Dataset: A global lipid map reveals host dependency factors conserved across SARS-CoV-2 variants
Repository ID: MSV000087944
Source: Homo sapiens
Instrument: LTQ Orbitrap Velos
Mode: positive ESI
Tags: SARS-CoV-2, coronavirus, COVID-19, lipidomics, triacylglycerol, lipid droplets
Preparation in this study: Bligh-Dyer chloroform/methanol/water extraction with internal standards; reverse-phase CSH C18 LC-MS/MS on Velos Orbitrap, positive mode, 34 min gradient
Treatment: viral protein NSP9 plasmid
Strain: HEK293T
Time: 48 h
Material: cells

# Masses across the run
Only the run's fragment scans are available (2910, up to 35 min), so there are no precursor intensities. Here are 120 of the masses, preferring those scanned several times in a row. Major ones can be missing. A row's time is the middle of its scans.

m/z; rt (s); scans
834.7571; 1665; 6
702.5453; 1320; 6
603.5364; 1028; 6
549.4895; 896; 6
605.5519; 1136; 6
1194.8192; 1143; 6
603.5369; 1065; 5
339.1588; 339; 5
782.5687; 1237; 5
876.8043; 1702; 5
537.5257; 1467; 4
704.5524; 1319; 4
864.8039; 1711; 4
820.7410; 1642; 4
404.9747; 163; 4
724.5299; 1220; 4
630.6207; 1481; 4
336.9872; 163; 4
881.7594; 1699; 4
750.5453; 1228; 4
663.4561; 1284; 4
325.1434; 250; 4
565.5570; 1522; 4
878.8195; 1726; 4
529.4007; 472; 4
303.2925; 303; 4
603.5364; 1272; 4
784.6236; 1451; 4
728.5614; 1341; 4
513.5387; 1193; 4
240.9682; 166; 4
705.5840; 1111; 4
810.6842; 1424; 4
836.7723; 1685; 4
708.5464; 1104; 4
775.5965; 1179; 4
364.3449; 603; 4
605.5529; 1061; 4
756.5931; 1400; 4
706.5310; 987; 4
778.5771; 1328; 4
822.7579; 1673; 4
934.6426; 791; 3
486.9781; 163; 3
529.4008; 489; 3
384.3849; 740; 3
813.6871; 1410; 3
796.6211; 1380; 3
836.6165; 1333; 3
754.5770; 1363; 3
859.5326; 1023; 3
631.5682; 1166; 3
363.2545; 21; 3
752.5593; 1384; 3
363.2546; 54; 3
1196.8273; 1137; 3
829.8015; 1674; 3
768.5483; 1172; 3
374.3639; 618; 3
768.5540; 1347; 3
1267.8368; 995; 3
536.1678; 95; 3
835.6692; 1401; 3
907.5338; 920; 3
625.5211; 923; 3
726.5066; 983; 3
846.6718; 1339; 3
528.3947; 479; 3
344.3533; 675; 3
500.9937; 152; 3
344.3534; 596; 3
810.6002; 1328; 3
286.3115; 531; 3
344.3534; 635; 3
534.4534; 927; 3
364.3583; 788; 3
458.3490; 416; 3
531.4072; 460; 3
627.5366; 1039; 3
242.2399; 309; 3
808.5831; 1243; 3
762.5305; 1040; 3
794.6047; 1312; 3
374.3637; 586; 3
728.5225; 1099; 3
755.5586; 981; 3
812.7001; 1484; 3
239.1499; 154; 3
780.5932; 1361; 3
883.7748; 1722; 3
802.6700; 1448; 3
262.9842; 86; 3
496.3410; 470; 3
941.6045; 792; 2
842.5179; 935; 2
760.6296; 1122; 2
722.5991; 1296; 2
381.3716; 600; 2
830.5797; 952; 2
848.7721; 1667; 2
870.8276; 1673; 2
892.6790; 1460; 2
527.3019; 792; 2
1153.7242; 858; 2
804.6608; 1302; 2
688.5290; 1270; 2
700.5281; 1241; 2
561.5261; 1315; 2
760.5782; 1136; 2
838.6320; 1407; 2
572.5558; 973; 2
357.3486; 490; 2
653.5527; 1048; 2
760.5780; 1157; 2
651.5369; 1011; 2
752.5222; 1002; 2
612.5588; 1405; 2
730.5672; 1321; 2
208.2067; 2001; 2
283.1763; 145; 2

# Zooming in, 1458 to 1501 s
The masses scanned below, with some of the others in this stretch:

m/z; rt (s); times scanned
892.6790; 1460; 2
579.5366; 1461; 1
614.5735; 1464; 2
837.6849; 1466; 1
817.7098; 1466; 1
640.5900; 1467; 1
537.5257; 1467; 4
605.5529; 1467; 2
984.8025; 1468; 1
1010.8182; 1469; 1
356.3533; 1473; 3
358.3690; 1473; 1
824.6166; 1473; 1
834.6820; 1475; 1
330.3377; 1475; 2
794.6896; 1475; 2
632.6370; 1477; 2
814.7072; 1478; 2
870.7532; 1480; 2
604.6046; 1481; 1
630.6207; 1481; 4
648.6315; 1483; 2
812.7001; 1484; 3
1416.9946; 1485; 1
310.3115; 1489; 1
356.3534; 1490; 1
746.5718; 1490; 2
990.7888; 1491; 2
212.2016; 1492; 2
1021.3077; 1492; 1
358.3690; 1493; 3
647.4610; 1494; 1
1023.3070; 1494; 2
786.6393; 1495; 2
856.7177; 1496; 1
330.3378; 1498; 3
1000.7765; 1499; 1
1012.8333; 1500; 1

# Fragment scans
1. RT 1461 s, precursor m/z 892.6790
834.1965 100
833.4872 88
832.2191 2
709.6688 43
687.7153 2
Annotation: The ion is C50H96NNaO8P+. A better scan would help confirm this. Some main peaks are unassigned, so the spectrum may be mixed.

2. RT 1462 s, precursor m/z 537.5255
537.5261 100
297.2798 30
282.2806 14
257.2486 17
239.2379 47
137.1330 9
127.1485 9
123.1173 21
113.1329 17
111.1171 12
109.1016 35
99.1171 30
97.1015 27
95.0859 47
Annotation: Candidate ion formulas, none certain: C35H69O3+, score 0.85. Top candidate: [M+H]+ of C35H68O3. If C35H69O3+: assigned product ions: 297.2798 C19H37O2+, 257.2486 C16H33O2+, 239.2379 C16H31O+, 137.1330 C10H17+, 127.1485 C9H19+, 123.1173 C9H15+, 113.1329 C8H17+, 111.1171 C8H15+, 109.1016 C8H13+, 99.1171 C7H15+, 97.1015 C7H13+, 95.0859 C7H11+.

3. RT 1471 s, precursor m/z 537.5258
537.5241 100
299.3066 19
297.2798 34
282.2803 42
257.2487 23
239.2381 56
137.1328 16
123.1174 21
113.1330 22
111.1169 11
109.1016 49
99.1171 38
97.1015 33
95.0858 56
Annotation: Candidate ion formulas, none certain: C35H69O3+, score 0.77. Top candidate: [M+H]+ of C35H68O3. If C35H69O3+: fragment formulas: 297.2798 C19H37O2+, 257.2487 C16H33O2+, 239.2381 C16H31O+, 137.1328 C10H17+, 123.1174 C9H15+, 113.1330 C8H17+, 111.1169 C8H15+, 109.1016 C8H13+, 99.1171 C7H15+, 97.1015 C7H13+, 95.0858 C7H11+.

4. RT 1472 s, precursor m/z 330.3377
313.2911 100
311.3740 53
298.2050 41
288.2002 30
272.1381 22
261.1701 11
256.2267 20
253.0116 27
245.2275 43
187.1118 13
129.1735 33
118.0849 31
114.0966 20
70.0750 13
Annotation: Best ion formula, uncertain: C20H44NO2+. Some main peaks are unassigned, so the spectrum may be mixed.

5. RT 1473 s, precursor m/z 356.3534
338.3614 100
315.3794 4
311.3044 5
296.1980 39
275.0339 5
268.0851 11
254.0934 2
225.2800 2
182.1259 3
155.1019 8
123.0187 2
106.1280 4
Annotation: Best ion formula, uncertain: C22H46NO2+. Some main peaks are unassigned, so the spectrum may be mixed.

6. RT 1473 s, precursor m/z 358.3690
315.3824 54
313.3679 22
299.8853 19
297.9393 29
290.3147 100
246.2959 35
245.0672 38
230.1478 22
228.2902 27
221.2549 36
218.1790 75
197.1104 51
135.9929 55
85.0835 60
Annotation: Best ion formula, uncertain: C22H48NO2+.

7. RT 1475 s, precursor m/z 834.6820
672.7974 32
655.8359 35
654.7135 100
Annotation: The ion is C48H93NNaO8+. Another ion of the same compound would help confirm this.

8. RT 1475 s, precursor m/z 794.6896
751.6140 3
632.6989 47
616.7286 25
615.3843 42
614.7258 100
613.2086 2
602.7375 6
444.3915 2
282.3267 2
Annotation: The ion is C48H92NO7+. A better scan would help confirm this. Some main peaks are unassigned, so the spectrum may be mixed.

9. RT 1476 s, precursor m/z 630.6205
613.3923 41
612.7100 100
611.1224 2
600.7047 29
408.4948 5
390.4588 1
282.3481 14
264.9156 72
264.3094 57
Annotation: The ion is C42H80NO2+. A better scan would help confirm this. Some main peaks are unassigned, so the spectrum may be mixed.

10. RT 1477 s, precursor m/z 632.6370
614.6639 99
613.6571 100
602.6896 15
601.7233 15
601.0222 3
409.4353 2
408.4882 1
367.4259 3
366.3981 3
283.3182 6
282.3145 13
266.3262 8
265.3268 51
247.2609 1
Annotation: Likely inorganic or metal-containing ion.

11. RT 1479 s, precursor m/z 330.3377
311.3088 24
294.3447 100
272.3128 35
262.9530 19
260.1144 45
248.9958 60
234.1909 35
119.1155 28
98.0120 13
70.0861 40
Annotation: Best ion formula, uncertain: C20H44NO2+. Some main peaks are unassigned, so the spectrum may be mixed.

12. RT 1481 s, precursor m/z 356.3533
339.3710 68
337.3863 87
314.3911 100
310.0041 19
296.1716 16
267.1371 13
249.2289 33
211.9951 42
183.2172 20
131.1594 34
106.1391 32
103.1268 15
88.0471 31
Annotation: Best ion formula, uncertain: C22H46NO2+. Some main peaks are unassigned, so the spectrum may be mixed.

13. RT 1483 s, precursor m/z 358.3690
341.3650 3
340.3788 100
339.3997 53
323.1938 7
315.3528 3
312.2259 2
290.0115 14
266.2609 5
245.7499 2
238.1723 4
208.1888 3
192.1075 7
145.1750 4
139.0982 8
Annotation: Best ion formula, uncertain: C22H48NO2+.

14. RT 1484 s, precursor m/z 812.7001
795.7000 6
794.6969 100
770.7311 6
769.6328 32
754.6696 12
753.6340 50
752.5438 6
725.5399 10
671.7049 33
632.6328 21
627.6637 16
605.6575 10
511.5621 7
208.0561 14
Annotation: Best ion formula, uncertain: C48H94NO8+.

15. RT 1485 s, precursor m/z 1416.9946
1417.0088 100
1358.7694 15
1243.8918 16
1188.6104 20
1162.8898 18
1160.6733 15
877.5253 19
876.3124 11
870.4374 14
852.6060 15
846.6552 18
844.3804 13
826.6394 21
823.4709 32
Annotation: Best ion formula, uncertain: C77H144NO17P2+. A better scan would help confirm this. Some main peaks are unassigned, so the spectrum may be mixed.

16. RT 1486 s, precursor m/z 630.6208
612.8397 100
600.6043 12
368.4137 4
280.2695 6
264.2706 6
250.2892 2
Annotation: The ion is C42H80NO2+. A better scan would help confirm this. Some main peaks are unassigned, so the spectrum may be mixed.

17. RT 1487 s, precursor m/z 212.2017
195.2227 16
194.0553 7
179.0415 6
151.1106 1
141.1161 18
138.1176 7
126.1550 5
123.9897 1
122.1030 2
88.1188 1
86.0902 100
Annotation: Best ion formula, uncertain: C13H26NO+. A better scan would help confirm this. Some main peaks are unassigned, so the spectrum may be mixed.

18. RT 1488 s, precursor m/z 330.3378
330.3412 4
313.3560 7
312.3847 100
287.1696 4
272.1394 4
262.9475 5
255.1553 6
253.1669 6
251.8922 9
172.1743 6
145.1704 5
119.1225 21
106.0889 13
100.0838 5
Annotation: The ion is C20H44NO2+. A better scan would help confirm this. Some main peaks are unassigned, so the spectrum may be mixed.

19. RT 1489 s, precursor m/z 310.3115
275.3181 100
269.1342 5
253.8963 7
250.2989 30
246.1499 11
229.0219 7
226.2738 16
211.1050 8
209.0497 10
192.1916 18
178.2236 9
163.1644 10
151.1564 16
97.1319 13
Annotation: The ion is C20H40NO+. A better scan would help confirm this. Some main peaks are unassigned, so the spectrum may be mixed.

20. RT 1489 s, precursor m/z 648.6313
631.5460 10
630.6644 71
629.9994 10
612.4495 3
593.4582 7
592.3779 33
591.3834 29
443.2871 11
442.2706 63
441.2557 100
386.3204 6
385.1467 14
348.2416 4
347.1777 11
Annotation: The ion is C42H82NO3+. A better scan would help confirm this. Some main peaks are unassigned, so the spectrum may be mixed.

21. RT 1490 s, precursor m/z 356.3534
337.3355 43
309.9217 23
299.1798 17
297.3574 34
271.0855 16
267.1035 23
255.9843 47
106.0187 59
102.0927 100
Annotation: Likely formula C22H45NO2 ([M+H]+, ion C22H46NO2+).

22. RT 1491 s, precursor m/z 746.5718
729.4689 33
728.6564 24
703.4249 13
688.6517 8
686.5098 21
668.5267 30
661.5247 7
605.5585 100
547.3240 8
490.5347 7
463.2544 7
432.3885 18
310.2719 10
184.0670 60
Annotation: Best ion formula, uncertain: C41H81NO8P+.

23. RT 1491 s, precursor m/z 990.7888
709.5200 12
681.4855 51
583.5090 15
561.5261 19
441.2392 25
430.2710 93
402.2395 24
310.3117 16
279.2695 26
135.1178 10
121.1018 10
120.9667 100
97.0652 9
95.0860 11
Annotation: Small ions: 121.1018 C9H13+, 97.0652 C6H9O+, 95.0860 C7H11+.

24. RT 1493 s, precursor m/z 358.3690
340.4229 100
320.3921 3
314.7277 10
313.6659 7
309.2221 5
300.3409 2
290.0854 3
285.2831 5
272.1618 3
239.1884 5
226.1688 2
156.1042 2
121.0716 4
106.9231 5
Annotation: Best ion formula, uncertain: C22H48NO2+.

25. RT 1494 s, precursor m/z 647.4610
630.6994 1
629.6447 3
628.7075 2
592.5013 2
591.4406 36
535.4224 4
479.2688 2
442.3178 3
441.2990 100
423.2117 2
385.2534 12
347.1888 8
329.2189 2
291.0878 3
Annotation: The ion is C42H64O3P+. A better scan would help confirm this. Some main peaks are unassigned, so the spectrum may be mixed.

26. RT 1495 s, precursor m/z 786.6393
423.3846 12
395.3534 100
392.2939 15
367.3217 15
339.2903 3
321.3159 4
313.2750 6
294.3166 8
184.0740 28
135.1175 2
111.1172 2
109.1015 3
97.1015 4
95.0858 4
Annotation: Tentatively the lipid PE O-40:2 (C45H88NO7P, [M+H]+).
Peak formulas, by exact mass: 184.0740 C5H15NO4P+; 294.3166 C20H40N+; 313.2750 C19H37O3+; 367.3217 C23H43O3+; 392.2939 C20H43NO4P+; 395.3534 C25H47O3+; 423.3846 C27H51O3+

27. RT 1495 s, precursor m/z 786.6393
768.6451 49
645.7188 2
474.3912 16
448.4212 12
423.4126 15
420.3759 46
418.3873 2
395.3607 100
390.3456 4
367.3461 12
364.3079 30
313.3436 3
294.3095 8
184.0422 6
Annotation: Best ion formula, uncertain: C45H89NO7P+. Some main peaks are unassigned, so the spectrum may be mixed.

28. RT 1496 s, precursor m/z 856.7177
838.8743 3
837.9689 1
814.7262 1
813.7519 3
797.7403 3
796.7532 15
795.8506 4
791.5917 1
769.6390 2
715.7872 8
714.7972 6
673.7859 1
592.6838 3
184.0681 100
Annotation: Best ion formula, uncertain: C50H99NO7P+. A better scan would help confirm this. Some main peaks are unassigned, so the spectrum may be mixed.

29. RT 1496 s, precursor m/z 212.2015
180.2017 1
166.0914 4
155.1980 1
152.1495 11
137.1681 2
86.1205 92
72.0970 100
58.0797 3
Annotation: Best ion formula, uncertain: C13H26NO+. Some main peaks are unassigned, so the spectrum may be mixed.

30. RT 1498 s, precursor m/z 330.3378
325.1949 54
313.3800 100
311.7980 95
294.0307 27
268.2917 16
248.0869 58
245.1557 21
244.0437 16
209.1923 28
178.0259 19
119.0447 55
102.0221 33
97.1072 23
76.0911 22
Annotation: Best ion formula, uncertain: C20H44NO2+. A better scan would help confirm this. Some main peaks are unassigned, so the spectrum may be mixed.

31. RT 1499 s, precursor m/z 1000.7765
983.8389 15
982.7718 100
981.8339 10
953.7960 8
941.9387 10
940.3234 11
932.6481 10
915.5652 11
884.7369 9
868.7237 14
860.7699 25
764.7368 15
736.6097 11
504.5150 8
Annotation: Best ion formula, uncertain: C60H107NO8P+. A better scan would help confirm this.

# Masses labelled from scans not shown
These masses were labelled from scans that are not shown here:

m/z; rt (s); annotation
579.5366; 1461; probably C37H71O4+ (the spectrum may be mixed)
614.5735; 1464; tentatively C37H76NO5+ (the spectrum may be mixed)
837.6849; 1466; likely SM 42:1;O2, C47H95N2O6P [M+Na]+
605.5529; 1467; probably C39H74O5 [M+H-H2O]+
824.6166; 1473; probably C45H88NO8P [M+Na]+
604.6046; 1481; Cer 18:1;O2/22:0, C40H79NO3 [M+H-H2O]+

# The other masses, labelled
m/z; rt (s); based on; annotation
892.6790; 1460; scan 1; probably C50H96NNaO8P+ (the spectrum may be mixed)
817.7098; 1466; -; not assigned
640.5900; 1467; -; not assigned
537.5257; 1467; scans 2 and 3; not assigned
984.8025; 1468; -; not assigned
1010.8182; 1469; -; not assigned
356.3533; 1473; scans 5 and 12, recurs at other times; tentatively C22H46NO2+ (the spectrum may be mixed) (perhaps background, or a peak's tail)
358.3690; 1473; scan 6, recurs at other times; tentatively C22H48NO2+ (perhaps background, or a peak's tail)
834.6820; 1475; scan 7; probably C48H93NNaO8+
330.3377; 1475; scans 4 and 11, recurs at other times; tentatively C20H44NO2+ (the spectrum may be mixed) (perhaps background, or a peak's tail)
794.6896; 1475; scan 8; probably C48H92NO7+ (the spectrum may be mixed)
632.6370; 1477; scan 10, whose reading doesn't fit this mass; not assigned
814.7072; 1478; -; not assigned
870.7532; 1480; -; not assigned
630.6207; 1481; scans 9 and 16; probably C42H80NO2+ (the spectrum may be mixed)
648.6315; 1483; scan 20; probably C42H82NO3+ (the spectrum may be mixed)
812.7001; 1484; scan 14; tentatively C48H94NO8+
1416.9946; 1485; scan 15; tentatively C77H144NO17P2+ (the spectrum may be mixed)
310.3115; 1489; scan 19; probably C20H40NO+ (the spectrum may be mixed)
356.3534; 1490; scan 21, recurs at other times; probably C22H45NO2 [M+H]+ (perhaps background, or a peak's tail)
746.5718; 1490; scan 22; tentatively C41H81NO8P+
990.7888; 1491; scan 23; not assigned
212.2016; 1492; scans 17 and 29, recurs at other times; tentatively C13H26NO+ (the spectrum may be mixed) (perhaps background, or a peak's tail)
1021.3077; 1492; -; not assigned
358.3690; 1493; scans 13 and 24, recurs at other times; tentatively C22H48NO2+ (perhaps background, or a peak's tail)
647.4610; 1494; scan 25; probably C42H64O3P+ (the spectrum may be mixed)
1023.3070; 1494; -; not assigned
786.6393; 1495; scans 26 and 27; tentatively PE O-40:2, C45H88NO7P [M+H]+
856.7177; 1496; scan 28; tentatively C50H99NO7P+ (the spectrum may be mixed)
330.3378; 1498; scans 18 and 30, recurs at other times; probably C20H44NO2+ (the spectrum may be mixed) (perhaps background, or a peak's tail)
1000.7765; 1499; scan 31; tentatively C60H107NO8P+
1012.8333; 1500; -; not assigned